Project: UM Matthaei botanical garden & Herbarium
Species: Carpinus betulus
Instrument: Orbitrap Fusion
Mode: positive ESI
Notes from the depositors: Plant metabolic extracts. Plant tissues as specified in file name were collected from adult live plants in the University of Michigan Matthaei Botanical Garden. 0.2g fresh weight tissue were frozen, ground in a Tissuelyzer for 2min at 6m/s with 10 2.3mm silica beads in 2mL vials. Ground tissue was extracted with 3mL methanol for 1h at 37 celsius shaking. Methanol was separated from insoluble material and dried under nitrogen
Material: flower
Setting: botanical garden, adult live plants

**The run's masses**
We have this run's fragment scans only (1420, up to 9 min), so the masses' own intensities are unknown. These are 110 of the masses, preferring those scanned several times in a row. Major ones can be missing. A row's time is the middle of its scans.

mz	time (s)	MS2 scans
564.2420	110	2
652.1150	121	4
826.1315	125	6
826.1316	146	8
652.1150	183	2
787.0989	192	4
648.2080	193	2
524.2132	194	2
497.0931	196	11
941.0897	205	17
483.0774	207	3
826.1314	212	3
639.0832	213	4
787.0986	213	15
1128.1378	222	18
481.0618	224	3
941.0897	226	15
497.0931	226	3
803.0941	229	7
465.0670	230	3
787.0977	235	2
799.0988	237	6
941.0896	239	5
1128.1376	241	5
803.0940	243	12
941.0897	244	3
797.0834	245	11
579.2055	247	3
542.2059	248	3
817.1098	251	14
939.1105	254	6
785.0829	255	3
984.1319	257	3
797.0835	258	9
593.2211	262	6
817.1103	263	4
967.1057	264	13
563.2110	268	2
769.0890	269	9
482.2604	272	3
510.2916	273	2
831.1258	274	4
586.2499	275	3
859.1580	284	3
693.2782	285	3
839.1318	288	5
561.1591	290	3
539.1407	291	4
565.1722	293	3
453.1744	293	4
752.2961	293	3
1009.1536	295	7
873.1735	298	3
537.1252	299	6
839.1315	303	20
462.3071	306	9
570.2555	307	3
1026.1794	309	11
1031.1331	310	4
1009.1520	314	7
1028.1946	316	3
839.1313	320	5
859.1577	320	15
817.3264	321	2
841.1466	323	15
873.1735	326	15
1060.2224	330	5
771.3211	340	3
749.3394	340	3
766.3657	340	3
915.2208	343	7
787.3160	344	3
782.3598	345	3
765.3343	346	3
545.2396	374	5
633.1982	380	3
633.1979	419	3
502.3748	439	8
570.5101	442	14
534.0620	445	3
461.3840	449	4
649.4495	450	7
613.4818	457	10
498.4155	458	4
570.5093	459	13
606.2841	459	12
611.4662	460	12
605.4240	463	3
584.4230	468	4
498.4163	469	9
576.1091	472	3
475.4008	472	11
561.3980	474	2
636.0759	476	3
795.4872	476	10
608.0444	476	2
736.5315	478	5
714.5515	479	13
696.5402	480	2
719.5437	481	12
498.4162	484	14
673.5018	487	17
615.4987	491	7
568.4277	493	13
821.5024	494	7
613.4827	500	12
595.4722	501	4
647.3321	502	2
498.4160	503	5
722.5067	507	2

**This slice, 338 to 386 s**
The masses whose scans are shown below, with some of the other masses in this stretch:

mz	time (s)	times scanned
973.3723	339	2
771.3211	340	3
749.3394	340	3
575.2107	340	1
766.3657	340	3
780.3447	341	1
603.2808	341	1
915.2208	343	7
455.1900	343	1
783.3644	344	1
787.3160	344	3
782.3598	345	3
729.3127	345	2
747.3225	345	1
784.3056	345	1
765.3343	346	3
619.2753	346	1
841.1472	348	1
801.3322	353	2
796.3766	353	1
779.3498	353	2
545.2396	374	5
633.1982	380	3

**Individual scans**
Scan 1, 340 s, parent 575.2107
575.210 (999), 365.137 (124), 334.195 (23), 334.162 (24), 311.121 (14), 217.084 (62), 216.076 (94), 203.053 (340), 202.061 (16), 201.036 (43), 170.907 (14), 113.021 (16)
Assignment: Ion C27H36NaO12+, likely [M+Na]+ of C27H36O12; structure open.
Ranked candidates for C27H36O12 [M+Na]+: C=CCc1cc(OC)c(OC(CO)C(OC2OC(CO)C(O)C(O)C2O)c2ccc(O)c(OC)c2)c(OC)c1 (in silico) (0.13) | COCC=Cc1ccc(OC(CO)C(OC2OC(CO)C(O)C(O)C2O)c2ccc(O)c(OC)c2)c(OC)c1 (in silico) (0.08) | not listed (0.79)
Peak assignments: m/z 113.021 C3H6NaO3+ | m/z 201.036 C6H10NaO6+ | m/z 203.053 C6H12NaO6+ | m/z 216.076 C11H13NaO3+• | m/z 217.084 C11H14NaO3+ | m/z 365.137 C20H22NaO5+ | m/z 575.210 C27H36NaO12+ precursor

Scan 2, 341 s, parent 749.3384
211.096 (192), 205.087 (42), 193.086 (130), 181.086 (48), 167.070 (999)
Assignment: Formula candidates: C38H53O15+ 0.77. If right, neutral C38H52O15, [M+H]+. If C38H53O15+: assigned ions: 211.096 C11H15O4+, 205.087 C12H13O3+, 193.086 C11H13O3+, 181.086 C10H13O3+, 167.070 C9H11O3+.

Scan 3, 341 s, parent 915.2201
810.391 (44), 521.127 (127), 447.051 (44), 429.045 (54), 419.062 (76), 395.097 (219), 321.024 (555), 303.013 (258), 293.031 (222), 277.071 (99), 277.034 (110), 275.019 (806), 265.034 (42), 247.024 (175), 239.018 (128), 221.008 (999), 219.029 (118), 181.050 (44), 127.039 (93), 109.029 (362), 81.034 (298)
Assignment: Low-mass fragments fit 127.039 C6H7O3+, 109.029 C6H5O2+, 81.034 C5H5O+.

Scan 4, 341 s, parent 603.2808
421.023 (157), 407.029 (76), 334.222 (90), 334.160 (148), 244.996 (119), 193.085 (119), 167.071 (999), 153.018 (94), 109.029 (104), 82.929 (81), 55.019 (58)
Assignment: Low-mass fragments fit 109.029 C6H5O2+, 55.019 C3H3O+.

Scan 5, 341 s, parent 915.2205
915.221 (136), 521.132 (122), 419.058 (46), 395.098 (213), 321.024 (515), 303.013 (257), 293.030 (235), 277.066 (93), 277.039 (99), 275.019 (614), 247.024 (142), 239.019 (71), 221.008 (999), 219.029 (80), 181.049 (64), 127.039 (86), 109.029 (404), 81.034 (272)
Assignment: Low-mass fragments fit 127.039 C6H7O3+, 109.029 C6H5O2+, 81.034 C5H5O+.

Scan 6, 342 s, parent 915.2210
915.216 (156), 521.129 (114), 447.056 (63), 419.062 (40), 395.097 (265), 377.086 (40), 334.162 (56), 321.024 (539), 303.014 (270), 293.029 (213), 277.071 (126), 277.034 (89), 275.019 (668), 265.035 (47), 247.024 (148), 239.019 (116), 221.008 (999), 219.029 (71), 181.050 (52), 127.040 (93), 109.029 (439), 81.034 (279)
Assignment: Low-mass fragments fit 127.040 C6H7O3+, 109.029 C6H5O2+, 81.034 C5H5O+.

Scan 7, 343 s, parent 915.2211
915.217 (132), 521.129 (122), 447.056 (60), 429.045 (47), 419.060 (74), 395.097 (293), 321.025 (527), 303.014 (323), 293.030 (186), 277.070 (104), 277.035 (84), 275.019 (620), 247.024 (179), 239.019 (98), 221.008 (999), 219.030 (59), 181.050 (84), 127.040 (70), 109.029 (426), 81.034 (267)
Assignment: Low-mass fragments fit 127.040 C6H7O3+, 109.029 C6H5O2+, 81.034 C5H5O+.

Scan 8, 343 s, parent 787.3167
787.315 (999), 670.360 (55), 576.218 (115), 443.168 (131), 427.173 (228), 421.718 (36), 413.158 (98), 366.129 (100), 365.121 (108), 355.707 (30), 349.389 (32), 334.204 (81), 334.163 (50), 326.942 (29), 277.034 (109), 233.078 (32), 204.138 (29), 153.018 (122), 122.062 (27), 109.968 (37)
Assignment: Ion C38H52NaO16+, likely [M+Na]+ of C38H52O16; structure open. This scan alone may not settle the call.
Peak assignments: m/z 153.018 C7H5O4+ | m/z 233.078 C11H14NaO4+ | m/z 277.034 C13H9O7+ | m/z 365.121 C16H22NaO8+ | m/z 366.129 C16H23NaO8+• | m/z 413.158 C21H26NaO7+ | m/z 427.173 C22H28NaO7+ | m/z 443.168 C22H28NaO8+ | m/z 787.315 C38H52NaO16+ precursor

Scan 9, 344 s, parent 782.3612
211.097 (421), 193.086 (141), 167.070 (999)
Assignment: Elutes with scan 8, and together they fit one molecule, C38H52O16, as [M+Na]+ there and [M+NH4]+ here. That would make the ion C38H56NO16+.
Peak assignments: m/z 167.070 C9H11O3+ | m/z 193.086 C11H13O3+ | m/z 211.097 C11H15O4+

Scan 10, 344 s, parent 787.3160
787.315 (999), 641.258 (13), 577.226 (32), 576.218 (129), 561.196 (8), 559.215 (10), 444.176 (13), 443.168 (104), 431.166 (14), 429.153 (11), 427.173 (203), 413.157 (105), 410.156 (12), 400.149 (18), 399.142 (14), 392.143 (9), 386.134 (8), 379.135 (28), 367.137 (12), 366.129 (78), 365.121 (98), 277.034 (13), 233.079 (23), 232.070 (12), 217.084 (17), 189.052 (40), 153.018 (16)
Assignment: Ion C38H52NaO16+, likely [M+Na]+ of C38H52O16; structure open.
Peak assignments: m/z 153.018 C7H5O4+ | m/z 189.052 C9H10NaO3+ | m/z 217.084 C11H14NaO3+ | m/z 233.079 C11H14NaO4+ | m/z 277.034 C13H9O7+ | m/z 365.121 C16H22NaO8+ | m/z 366.129 C16H23NaO8+• | m/z 399.142 C20H24NaO7+ | m/z 413.157 C21H26NaO7+ | m/z 427.173 C22H28NaO7+ | m/z 443.168 C22H28NaO8+ | m/z 641.258 C32H42NaO12+ | m/z 787.315 C38H52NaO16+ precursor

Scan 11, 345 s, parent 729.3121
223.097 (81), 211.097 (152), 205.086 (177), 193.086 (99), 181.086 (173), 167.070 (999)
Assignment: Formula candidates: C38H49O14+ 0.80. If right, neutral C38H48O14, [M+H]+. If C38H49O14+: assigned product ions: 223.097 C12H15O4+, 211.097 C11H15O4+, 205.086 C12H13O3+, 193.086 C11H13O3+, 181.086 C10H13O3+, 167.070 C9H11O3+.

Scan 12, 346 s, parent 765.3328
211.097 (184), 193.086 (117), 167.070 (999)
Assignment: Appears at about the same time as scan 8, and together they fit one molecule, C38H52O16, as [M+Na]+ there and [M+H]+ here. That would make the ion C38H53O16+.
Peak assignments: m/z 167.070 C9H11O3+ | m/z 193.086 C11H13O3+ | m/z 211.097 C11H15O4+

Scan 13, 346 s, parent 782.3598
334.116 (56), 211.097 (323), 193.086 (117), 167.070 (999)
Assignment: Appears at about the same time as scan 8, and the two masses fit one molecule, C38H52O16, as [M+Na]+ there and [M+NH4]+ here. So this ion is probably C38H56NO16+.
Peak assignments: m/z 167.070 C9H11O3+ | m/z 193.086 C11H13O3+ | m/z 211.097 C11H15O4+

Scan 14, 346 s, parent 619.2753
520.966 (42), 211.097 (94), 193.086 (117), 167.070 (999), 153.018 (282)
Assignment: Formula candidates: C32H43O12+ 0.63. If right, neutral C32H42O12, [M+H]+. If C32H43O12+: assigned product ions: 211.097 C11H15O4+, 193.086 C11H13O3+, 167.070 C9H11O3+, 153.018 C7H5O4+.

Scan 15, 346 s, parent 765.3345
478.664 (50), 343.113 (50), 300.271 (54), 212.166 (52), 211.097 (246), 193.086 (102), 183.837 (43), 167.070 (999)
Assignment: Comes out with scan 8, and the two masses fit one molecule, C38H52O16, as [M+Na]+ there and [M+H]+ here. That would make the ion C38H53O16+.
Peak assignments: m/z 167.070 C9H11O3+ | m/z 193.086 C11H13O3+ | m/z 211.097 C11H15O4+ | m/z 343.113 C26H15O+

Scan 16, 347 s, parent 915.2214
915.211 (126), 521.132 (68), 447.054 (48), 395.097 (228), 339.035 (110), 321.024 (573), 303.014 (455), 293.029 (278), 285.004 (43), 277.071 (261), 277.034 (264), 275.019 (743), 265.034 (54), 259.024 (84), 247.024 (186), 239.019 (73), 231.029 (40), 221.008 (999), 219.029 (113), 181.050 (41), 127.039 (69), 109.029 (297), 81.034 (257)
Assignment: Low-mass fragments fit 127.039 C6H7O3+, 109.029 C6H5O2+, 81.034 C5H5O+.

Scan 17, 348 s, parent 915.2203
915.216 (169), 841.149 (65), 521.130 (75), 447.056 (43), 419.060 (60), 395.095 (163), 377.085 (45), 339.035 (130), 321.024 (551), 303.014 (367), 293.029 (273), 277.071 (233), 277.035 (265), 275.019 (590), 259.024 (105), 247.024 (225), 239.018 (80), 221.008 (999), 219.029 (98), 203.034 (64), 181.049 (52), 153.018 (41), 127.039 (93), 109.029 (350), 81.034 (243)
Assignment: Low-mass fragments fit 109.029 C6H5O2+, 81.034 C5H5O+.

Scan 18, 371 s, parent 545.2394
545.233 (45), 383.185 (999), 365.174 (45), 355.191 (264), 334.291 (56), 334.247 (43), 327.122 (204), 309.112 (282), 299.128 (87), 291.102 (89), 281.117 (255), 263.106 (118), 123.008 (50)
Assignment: Ion formula probably C29H37O10+. This scan alone may not settle the call.
Peak assignments: m/z 263.106 C18H15O2+ | m/z 281.117 C18H17O3+ | m/z 291.102 C19H15O3+ | m/z 299.128 C18H19O4+ | m/z 309.112 C19H17O4+ | m/z 327.122 C19H19O5+ | m/z 355.191 C22H27O4+ | m/z 365.174 C23H25O4+ | m/z 383.185 C23H27O5+ | m/z 545.233 C29H37O10+ precursor

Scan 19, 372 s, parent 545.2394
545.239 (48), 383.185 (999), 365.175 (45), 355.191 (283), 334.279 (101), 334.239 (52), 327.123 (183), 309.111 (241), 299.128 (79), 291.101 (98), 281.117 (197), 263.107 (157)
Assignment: Ion formula probably C29H37O10+. This scan alone may not settle the call.
Peak assignments: m/z 263.107 C18H15O2+ | m/z 281.117 C18H17O3+ | m/z 291.101 C19H15O3+ | m/z 299.128 C18H19O4+ | m/z 309.111 C19H17O4+ | m/z 327.123 C19H19O5+ | m/z 355.191 C22H27O4+ | m/z 365.175 C23H25O4+ | m/z 383.185 C23H27O5+ | m/z 545.239 C29H37O10+ precursor

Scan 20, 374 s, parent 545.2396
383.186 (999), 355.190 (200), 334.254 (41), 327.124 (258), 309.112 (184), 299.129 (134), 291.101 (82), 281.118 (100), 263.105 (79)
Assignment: Ion formula probably C29H37O10+. This scan alone may not settle the call.
Peak assignments: m/z 281.118 C18H17O3+ | m/z 291.101 C19H15O3+ | m/z 299.129 C18H19O4+ | m/z 309.112 C19H17O4+ | m/z 327.124 C19H19O5+ | m/z 355.190 C22H27O4+ | m/z 383.186 C23H27O5+

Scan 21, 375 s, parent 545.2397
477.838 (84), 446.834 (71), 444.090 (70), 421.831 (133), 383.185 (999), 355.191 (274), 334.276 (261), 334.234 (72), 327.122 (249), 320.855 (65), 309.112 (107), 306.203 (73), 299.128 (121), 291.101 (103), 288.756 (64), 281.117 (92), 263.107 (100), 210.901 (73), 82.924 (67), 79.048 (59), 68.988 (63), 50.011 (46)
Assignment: Ion formula probably C29H37O10+. This scan alone may not settle the call.
Peak assignments: m/z 263.107 C18H15O2+ | m/z 281.117 C18H17O3+ | m/z 291.101 C19H15O3+ | m/z 299.128 C18H19O4+ | m/z 309.112 C19H17O4+ | m/z 327.122 C19H19O5+ | m/z 355.191 C22H27O4+ | m/z 383.185 C23H27O5+

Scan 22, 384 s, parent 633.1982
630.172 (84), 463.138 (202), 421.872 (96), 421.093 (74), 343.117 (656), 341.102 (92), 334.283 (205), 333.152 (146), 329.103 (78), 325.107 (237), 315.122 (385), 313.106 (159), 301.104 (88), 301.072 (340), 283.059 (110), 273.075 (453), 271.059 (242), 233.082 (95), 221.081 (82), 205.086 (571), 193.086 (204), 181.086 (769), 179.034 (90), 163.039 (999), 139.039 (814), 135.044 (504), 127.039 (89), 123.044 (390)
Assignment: Ion C34H33O12+, likely [M+H]+ of C34H32O12; structure open.
Peak assignments: m/z 123.044 C7H7O2+ | m/z 127.039 C6H7O3+ | m/z 135.044 C8H7O2+ | m/z 139.039 C7H7O3+ | m/z 163.039 C9H7O3+ | m/z 179.034 C9H7O4+ | m/z 181.086 C10H13O3+ | m/z 193.086 C11H13O3+ | m/z 205.086 C12H13O3+ | m/z 221.081 C12H13O4+ | m/z 233.082 C13H13O4+ | m/z 271.059 C15H11O5+ | m/z 273.075 C15H13O5+ | m/z 283.059 C16H11O5+ | m/z 301.072 C16H13O6+ | m/z 313.106 C18H17O5+ | m/z 315.122 C18H19O5+ | m/z 325.107 C19H17O5+ | m/z 329.103 C18H17O6+ | m/z 341.102 C19H17O6+ | m/z 343.117 C19H19O6+ | m/z 421.093 C23H17O8+ | m/z 463.138 C26H23O8+

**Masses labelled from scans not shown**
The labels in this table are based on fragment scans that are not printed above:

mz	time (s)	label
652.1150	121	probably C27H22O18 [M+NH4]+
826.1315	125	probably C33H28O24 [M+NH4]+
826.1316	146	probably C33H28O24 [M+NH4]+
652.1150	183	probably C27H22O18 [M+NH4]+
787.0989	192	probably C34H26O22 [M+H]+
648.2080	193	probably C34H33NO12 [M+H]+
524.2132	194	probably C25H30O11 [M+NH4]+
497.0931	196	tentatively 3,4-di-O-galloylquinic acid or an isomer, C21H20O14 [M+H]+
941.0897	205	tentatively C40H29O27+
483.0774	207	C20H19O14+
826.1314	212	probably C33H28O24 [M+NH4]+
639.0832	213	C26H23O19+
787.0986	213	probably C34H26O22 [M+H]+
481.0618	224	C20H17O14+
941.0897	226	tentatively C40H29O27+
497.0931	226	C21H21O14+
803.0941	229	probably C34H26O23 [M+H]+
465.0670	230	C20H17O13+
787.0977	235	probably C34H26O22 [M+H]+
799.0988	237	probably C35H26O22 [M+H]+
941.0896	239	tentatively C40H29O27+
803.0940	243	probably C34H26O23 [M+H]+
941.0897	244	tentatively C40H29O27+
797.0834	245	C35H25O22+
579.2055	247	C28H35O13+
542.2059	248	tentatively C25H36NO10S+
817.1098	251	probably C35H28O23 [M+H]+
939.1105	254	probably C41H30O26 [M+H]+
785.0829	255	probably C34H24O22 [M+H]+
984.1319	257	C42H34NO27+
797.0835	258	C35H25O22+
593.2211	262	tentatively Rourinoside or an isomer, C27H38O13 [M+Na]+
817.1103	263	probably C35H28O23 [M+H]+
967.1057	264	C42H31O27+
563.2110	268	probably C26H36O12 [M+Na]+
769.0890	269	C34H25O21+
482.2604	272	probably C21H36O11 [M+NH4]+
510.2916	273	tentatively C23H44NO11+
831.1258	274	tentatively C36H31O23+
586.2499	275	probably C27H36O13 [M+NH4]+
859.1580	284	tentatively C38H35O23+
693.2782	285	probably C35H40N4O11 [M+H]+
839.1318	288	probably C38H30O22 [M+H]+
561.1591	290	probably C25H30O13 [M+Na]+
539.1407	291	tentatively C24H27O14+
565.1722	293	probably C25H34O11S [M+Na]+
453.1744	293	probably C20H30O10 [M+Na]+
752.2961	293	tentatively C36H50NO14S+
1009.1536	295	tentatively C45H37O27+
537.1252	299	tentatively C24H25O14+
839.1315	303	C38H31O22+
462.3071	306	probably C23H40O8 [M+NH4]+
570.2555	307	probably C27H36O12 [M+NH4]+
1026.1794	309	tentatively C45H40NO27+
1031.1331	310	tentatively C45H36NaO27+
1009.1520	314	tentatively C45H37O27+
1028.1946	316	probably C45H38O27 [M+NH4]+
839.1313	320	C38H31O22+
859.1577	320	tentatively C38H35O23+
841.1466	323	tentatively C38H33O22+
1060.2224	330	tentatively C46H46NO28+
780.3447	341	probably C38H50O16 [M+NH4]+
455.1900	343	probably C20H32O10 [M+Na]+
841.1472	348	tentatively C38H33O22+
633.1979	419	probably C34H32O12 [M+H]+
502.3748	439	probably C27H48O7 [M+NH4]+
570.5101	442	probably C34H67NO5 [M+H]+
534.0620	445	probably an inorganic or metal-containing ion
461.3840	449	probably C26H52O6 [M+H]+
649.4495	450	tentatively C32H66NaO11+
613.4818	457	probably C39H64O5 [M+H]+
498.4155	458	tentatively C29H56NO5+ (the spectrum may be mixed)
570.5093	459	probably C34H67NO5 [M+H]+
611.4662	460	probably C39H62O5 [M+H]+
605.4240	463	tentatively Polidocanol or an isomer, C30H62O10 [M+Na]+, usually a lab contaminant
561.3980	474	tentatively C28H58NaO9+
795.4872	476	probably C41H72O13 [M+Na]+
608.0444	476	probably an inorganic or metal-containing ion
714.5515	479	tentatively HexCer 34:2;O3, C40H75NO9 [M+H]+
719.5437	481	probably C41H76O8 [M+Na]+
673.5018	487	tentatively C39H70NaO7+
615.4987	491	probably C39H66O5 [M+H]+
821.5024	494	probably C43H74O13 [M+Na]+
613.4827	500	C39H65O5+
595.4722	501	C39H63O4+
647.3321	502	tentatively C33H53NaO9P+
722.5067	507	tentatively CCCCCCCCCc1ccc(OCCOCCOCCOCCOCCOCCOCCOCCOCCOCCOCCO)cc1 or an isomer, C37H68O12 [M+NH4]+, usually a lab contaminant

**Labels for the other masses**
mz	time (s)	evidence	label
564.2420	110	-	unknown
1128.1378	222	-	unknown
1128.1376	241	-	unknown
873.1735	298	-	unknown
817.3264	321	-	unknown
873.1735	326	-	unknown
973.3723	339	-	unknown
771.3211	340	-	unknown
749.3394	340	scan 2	unknown
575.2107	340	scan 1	probably C27H36O12 [M+Na]+
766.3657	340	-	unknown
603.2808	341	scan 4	unknown
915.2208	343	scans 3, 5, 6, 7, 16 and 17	unknown
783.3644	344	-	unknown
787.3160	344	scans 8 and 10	probably C38H52O16 [M+Na]+
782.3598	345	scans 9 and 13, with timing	probably [M+NH4]+ of the molecule that gives 787.3160 (C38H52O16)
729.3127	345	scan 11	unknown
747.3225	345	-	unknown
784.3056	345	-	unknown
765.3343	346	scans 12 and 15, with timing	probably [M+H]+ of the molecule that gives 787.3160 (C38H52O16)
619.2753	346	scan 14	unknown
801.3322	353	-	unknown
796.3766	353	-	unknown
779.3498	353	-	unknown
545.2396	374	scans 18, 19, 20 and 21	tentatively C29H37O10+
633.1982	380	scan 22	probably C34H32O12 [M+H]+
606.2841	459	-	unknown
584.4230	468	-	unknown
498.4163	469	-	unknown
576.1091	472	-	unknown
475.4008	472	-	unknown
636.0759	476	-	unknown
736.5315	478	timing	probably [M+Na]+ of the molecule that gives 714.5515 (tentatively HexCer 34:2;O3)
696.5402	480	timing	probably [M+H-H2O]+ of the molecule that gives 714.5515 (tentatively HexCer 34:2;O3)
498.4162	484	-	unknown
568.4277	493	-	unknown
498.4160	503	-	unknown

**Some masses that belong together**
- At 344 s, 3 masses probably come from one molecule, C38H52O16: 787.3160 [M+Na]+, 765.3343 [M+H]+ and 782.3598 [M+NH4]+.
- At 479 s, 3 masses probably come from one molecule, tentatively HexCer 34:2;O3 (C40H75NO9): 714.5515 [M+H]+, 736.5315 [M+Na]+ and 696.5402 [M+H-H2O]+.